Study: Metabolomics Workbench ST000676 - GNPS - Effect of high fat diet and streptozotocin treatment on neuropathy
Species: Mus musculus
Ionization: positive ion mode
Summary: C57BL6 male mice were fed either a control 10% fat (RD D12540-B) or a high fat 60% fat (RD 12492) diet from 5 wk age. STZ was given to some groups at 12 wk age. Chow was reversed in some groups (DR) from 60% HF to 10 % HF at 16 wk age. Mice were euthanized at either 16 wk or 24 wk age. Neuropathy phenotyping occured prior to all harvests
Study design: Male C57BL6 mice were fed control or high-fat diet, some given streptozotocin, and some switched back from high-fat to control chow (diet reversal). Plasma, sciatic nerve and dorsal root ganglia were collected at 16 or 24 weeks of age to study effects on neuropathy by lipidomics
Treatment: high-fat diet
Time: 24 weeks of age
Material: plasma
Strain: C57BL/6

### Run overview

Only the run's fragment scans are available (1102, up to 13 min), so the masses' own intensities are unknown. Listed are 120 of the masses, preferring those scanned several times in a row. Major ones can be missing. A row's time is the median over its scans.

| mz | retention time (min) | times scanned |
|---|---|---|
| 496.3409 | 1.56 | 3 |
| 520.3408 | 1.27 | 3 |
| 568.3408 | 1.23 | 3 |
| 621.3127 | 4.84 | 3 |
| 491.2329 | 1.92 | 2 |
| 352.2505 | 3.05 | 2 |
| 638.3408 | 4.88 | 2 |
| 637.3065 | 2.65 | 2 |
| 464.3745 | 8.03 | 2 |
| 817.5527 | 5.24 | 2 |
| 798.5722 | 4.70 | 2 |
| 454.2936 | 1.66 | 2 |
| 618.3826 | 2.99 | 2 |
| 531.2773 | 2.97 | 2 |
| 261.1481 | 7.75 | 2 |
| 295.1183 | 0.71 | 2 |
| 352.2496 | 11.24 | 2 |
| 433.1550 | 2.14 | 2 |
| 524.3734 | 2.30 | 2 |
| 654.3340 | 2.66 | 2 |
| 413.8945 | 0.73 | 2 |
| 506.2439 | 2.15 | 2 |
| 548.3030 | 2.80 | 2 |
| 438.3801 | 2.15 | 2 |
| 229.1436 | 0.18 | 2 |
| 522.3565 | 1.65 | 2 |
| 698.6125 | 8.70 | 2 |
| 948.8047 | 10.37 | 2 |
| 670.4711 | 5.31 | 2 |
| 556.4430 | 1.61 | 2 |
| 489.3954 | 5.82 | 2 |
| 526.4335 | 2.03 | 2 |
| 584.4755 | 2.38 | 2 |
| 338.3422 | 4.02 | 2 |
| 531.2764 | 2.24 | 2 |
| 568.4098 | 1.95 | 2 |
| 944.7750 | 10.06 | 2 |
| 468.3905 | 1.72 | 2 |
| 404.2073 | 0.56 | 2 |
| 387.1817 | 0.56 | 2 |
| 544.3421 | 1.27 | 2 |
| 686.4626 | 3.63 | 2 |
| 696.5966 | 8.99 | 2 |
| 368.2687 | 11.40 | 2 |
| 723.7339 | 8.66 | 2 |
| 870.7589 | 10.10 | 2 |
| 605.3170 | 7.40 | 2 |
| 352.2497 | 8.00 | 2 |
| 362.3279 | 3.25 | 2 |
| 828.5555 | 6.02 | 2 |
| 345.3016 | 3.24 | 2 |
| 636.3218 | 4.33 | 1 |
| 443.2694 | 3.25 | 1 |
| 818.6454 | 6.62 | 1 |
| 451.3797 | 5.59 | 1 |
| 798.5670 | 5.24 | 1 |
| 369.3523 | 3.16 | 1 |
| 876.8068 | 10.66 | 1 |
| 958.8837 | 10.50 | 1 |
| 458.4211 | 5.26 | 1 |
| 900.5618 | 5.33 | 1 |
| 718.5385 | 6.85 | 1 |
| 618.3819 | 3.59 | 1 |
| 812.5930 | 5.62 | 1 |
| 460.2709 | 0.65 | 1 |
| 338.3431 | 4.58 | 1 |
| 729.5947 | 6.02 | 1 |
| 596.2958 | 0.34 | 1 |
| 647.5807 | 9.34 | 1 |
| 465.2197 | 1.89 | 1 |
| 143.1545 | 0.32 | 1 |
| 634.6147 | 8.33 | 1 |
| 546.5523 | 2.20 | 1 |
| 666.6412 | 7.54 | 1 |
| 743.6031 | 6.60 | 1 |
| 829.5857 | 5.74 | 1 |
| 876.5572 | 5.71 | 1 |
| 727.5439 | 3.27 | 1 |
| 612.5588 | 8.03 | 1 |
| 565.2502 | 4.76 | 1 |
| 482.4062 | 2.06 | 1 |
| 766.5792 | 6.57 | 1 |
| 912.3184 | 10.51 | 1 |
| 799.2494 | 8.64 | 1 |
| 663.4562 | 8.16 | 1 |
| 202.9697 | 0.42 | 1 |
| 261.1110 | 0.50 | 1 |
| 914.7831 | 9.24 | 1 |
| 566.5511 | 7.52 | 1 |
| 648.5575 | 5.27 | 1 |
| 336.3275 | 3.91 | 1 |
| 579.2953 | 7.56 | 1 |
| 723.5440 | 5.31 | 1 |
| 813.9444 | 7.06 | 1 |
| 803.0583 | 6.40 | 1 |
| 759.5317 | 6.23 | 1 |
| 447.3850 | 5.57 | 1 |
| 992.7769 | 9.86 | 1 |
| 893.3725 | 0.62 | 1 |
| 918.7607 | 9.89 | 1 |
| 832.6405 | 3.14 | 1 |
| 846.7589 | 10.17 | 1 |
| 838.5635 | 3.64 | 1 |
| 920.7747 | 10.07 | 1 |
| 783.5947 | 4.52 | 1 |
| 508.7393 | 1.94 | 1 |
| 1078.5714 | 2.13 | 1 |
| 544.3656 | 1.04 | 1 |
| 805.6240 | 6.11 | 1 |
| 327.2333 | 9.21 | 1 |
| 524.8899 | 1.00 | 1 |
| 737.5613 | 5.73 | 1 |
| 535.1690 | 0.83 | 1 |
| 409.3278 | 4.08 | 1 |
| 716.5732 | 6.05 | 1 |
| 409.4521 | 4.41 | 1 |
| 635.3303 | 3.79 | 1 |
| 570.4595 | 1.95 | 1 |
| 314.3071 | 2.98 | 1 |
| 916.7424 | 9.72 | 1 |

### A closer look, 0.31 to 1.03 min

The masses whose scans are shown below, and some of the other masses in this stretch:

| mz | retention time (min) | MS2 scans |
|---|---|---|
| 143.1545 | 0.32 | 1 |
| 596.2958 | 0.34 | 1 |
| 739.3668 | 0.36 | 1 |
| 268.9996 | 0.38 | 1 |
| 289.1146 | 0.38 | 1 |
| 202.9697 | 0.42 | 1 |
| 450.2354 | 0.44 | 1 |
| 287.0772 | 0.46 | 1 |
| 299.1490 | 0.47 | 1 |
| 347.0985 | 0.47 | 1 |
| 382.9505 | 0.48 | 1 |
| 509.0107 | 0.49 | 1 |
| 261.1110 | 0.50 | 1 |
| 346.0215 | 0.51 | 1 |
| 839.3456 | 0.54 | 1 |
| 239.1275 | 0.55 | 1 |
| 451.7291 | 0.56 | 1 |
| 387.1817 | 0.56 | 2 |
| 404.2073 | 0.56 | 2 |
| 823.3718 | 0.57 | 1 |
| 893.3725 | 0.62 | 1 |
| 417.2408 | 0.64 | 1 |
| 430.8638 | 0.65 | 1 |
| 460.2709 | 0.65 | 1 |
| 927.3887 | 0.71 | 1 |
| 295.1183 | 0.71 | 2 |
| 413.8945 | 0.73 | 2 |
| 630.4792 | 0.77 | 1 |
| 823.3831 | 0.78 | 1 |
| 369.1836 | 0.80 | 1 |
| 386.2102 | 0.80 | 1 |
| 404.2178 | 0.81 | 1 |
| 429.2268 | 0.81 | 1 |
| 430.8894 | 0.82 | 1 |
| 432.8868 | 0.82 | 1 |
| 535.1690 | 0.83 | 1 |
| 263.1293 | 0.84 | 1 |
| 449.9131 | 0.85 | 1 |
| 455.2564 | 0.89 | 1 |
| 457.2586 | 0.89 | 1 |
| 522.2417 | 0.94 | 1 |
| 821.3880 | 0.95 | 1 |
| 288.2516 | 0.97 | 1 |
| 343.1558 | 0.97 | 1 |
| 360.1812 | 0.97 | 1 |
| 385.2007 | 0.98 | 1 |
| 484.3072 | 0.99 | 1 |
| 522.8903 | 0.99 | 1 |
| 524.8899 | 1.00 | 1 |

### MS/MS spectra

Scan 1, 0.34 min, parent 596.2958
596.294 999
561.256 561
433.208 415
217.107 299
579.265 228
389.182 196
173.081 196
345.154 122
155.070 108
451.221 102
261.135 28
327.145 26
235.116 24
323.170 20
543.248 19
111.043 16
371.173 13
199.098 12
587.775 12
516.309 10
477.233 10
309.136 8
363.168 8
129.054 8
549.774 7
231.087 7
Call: Mass differences fit NH3 to 579.265, H2O + NH3 to 561.256. Assigned product ions: 561.256 C26H41O13+, 433.208 C20H33O10+, 217.107 C10H17O5+. Ion formula probably C26H46NO14+. Estimated probability 0.54.
Structure candidates for C26H42O14 [M+NH4]+, most likely first: 0.22 O=C(O)CCCCC(=O)OCCOCCOC(=O)CCCCC(=O)OCCOCCOC(=O)CCCCC(=O)O (in silico); 0.78 none of these

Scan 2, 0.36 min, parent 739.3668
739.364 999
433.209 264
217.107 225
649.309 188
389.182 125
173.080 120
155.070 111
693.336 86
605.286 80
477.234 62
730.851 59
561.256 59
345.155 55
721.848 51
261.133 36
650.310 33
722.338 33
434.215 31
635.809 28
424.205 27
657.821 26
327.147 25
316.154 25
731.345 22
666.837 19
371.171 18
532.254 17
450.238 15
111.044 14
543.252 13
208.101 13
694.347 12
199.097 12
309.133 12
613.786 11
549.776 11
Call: Mass differences fit NH3 to 722.338. Formula candidates: C36H55N2O14+, score 0.08. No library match.

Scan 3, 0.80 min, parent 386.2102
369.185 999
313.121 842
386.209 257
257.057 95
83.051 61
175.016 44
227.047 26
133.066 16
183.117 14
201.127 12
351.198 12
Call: Peaks explained: 369.185 C19H30O5P+, 313.121 C15H22O5P+. Ion formula probably C19H33NO5P+. Estimated probability 0.57.

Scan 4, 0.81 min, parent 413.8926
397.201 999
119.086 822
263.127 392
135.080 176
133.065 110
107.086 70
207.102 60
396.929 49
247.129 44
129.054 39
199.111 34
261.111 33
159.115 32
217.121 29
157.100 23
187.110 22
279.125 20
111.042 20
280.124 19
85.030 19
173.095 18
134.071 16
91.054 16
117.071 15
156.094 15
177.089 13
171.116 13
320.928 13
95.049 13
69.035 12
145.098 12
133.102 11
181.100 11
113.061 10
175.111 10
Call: By mass alone: 119.086 C9H11+, 107.086 C8H11+. No confident formula. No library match.

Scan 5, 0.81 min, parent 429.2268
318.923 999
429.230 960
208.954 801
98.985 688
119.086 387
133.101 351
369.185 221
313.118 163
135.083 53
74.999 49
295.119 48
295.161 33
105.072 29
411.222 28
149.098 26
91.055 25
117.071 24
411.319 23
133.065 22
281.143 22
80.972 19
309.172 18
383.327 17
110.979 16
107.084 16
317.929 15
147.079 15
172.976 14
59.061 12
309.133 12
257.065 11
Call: Ion formula probably C25H33O6+. A better scan would help confirm this.

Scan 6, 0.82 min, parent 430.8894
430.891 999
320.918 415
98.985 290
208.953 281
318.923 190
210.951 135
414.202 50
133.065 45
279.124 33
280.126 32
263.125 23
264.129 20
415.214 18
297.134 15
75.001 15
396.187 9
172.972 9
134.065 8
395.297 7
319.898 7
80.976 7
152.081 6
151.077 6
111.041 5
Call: Reads as inorganic or metal-containing ion. Estimated probability 0.80.

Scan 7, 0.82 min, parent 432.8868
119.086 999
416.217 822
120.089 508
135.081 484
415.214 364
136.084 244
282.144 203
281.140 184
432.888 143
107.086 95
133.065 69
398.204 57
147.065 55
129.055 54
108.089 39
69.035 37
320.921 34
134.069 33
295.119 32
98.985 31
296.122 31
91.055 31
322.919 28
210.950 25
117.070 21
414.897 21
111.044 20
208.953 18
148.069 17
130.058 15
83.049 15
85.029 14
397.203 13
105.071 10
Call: Reads as inorganic or metal-containing ion. A better scan would help confirm this. Estimated probability 0.75.

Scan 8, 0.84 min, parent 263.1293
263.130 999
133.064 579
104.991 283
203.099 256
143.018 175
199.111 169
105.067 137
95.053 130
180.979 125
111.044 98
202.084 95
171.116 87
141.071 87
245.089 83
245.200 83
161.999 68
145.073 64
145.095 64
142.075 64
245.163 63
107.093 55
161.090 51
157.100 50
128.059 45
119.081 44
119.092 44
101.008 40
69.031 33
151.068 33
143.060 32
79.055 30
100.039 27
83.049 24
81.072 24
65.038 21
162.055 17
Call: Fragment formulas: 199.111 C14H15O+, 171.116 C13H15+, 133.064 C9H9O+, 111.044 C6H7O2+. C15H19O4+; most likely C15H18O4 as [M+H]+. No structure assigned.

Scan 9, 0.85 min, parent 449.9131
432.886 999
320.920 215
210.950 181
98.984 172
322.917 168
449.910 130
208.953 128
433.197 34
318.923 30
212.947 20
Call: Reads as inorganic or metal-containing ion. Estimated probability 0.80.

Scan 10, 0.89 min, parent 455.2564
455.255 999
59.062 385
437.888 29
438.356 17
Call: Ion formula probably C26H35N2O5+. Another ion of the same compound would help confirm this.

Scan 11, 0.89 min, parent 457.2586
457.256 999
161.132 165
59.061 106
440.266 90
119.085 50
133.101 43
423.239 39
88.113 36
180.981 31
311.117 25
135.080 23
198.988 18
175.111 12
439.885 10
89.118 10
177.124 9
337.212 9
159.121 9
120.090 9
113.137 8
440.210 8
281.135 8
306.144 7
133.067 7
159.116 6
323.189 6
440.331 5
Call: By mass alone: 133.101 C10H13+, 88.113 C5H14N+, 59.061 C2H7N2+. No confident formula. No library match.

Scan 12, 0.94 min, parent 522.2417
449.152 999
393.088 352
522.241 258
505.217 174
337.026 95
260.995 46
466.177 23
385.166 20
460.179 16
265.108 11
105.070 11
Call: Formula candidates: C29H36N3O4S+, score 0.10. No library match.

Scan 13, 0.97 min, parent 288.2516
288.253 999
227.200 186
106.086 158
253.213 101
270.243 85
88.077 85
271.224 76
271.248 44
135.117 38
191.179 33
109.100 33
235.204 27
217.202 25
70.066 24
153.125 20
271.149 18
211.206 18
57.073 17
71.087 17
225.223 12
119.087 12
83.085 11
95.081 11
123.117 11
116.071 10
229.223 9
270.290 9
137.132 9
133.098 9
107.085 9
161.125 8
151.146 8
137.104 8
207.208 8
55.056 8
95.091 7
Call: Mass differences fit NH3 to 271.224, H2O + NH3 to 253.213. By mass alone: 116.071 C5H10NO2+, 106.086 C4H12NO2+, 83.085 C6H11+, 70.066 C4H8N+. No confident formula. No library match.

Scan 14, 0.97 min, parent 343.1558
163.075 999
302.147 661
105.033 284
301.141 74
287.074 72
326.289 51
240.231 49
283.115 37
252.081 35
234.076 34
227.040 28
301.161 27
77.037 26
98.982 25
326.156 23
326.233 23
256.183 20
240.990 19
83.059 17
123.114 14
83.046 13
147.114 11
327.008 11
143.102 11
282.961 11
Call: [M+H]+ of C20H22O5; probably Di(propylene glycol) dibenzoate, CC(COCC(C)OC(=O)c1ccccc1)OC(=O)c1ccccc1 or a near isomer. A better scan would help confirm this. Estimated probability 0.71.
Structure candidates for C20H22O5 [M+H]+, most likely first: 0.43 Di(propylene glycol) dibenzoate, CC(COCC(C)OC(=O)c1ccccc1)OC(=O)c1ccccc1; 0.05 3-(3-benzoyloxypropoxy)propyl benzoate, O=C(OCCCOCCCOC(=O)c1ccccc1)c1ccccc1; 0.03 2-(2-benzoyloxypropoxy)propyl benzoate, CC(COC(=O)c1ccccc1)OCC(C)OC(=O)c1ccccc1; 0.49 none of these

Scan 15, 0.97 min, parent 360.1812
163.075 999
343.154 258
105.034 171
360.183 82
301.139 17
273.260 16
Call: Appears at about the same time as scan 14, and the two masses fit one molecule, C20H22O5, as [M+H]+ there and [M+NH4]+ here. Mass differences fit NH3 to 343.154. Assigned ions: 343.154 C20H23O5+, 163.075 C10H11O2+, 105.034 C7H5O+. Tentatively Di(propylene glycol) dibenzoate, CC(COCC(C)OC(=O)c1ccccc1)OC(=O)c1ccccc1 or a related isomer (C20H22O5, [M+NH4]+). Estimated probability 0.58.
Structure candidates for C20H22O5 [M+NH4]+, most likely first: 0.40 Di(propylene glycol) dibenzoate, CC(COCC(C)OC(=O)c1ccccc1)OC(=O)c1ccccc1; 0.08 3-(3-benzoyloxypropoxy)propyl benzoate, O=C(OCCCOCCCOC(=O)c1ccccc1)c1ccccc1; 0.04 2-(2-benzoyloxypropoxy)propyl benzoate, CC(COC(=O)c1ccccc1)OCC(C)OC(=O)c1ccccc1; 0.03 2-(1-benzoyloxypropan-2-yloxy)propyl benzoate, CC(COC(=O)c1ccccc1)OC(C)COC(=O)c1ccccc1; 0.45 none of these

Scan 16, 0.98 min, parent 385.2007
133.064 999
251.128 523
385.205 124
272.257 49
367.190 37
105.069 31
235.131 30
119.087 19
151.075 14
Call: C23H29O5+; most likely C23H28O5 as [M+H]+. No structure assigned. Estimated probability 0.86.

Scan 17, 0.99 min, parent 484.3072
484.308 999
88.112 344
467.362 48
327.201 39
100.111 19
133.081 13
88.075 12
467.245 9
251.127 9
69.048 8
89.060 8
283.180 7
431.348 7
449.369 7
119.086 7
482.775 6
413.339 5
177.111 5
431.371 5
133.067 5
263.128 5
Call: By mass alone: 100.111 C6H14N+, 88.112 C5H14N+. No confident formula. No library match.

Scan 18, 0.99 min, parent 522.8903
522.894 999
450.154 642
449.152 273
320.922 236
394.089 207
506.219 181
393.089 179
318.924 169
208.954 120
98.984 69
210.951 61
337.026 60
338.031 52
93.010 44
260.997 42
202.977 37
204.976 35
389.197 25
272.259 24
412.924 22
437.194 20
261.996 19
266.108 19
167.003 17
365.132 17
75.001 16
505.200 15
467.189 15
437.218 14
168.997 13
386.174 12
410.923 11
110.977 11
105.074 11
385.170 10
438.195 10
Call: Reads as inorganic or metal-containing ion. A better scan would help confirm this. Estimated probability 0.61.

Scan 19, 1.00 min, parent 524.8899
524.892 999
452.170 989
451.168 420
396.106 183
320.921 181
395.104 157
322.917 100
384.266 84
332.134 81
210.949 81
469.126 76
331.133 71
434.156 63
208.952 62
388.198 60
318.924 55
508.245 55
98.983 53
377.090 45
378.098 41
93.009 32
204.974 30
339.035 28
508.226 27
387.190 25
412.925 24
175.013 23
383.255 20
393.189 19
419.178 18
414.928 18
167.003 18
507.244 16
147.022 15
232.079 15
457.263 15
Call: Reads as inorganic or metal-containing ion. A better scan would help confirm this. Estimated probability 0.75.

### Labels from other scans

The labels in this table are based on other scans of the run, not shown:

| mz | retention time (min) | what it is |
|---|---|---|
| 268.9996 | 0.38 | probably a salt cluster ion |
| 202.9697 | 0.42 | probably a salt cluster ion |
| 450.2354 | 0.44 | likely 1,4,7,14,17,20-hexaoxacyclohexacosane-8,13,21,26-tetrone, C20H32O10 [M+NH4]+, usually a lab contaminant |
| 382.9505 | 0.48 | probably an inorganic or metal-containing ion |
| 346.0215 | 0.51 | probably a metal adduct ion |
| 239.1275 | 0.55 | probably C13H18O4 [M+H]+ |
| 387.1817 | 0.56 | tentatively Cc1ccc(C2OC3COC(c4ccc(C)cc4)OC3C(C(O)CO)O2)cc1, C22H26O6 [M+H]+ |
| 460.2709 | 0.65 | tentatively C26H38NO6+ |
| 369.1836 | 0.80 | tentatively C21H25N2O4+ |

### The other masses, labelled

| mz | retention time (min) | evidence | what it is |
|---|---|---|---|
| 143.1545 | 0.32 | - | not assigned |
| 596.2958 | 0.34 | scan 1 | tentatively C26H46NO14+ |
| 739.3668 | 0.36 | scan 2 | not assigned |
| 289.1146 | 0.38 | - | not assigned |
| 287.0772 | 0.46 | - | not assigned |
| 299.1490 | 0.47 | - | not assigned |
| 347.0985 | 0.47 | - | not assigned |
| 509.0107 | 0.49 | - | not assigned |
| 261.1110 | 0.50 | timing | probably [M+Na]+ of the molecule that gives 239.1275 (C13H18O4) |
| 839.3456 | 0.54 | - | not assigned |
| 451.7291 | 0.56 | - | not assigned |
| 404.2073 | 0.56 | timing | probably [M+NH4]+ of the molecule that gives 387.1817 (C22H26O6) |
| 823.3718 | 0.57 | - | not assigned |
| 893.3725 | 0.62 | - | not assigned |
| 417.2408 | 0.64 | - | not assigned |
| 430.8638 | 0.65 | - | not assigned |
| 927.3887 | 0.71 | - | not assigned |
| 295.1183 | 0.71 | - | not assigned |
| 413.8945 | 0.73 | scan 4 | not assigned |
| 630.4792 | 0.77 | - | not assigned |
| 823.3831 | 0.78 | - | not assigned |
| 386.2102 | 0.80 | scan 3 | tentatively C19H33NO5P+ |
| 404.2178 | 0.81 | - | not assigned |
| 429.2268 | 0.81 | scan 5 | tentatively C25H33O6+ |
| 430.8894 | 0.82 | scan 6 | probably an inorganic or metal-containing ion |
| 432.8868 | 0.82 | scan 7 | probably an inorganic or metal-containing ion |
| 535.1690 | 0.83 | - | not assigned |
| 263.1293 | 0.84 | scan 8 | probably C15H18O4 [M+H]+ |
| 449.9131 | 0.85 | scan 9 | probably an inorganic or metal-containing ion |
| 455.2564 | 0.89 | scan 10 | tentatively C26H35N2O5+ |
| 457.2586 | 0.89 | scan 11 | not assigned |
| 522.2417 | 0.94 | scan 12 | not assigned |
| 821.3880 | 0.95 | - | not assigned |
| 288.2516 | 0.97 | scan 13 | not assigned |
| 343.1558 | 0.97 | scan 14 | likely Di(propylene glycol) dibenzoate or an isomer, C20H22O5 [M+H]+, usually a lab contaminant |
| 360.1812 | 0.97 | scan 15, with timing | probably [M+NH4]+ of the molecule that gives 343.1558 (likely Di(propylene glycol) dibenzoate or an isomer), usually a lab contaminant |
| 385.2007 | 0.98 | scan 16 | probably C23H28O5 [M+H]+ |
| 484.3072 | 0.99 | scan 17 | not assigned |
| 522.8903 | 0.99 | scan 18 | probably an inorganic or metal-containing ion |
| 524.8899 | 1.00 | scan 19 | probably an inorganic or metal-containing ion |

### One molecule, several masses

- At 0.55 min, 2 masses probably come from one molecule, C13H18O4: 239.1275 [M+H]+ and 261.1110 [M+Na]+.
- At 0.56 min, 2 masses probably come from one molecule, tentatively Cc1ccc(C2OC3COC(c4ccc(C)cc4)OC3C(C(O)CO)O2)cc1 (C22H26O6): 387.1817 [M+H]+ and 404.2073 [M+NH4]+.
- At 0.97 min, 2 masses probably come from one molecule, likely Di(propylene glycol) dibenzoate or an isomer (C20H22O5), usually a lab contaminant: 343.1558 [M+H]+ and 360.1812 [M+NH4]+.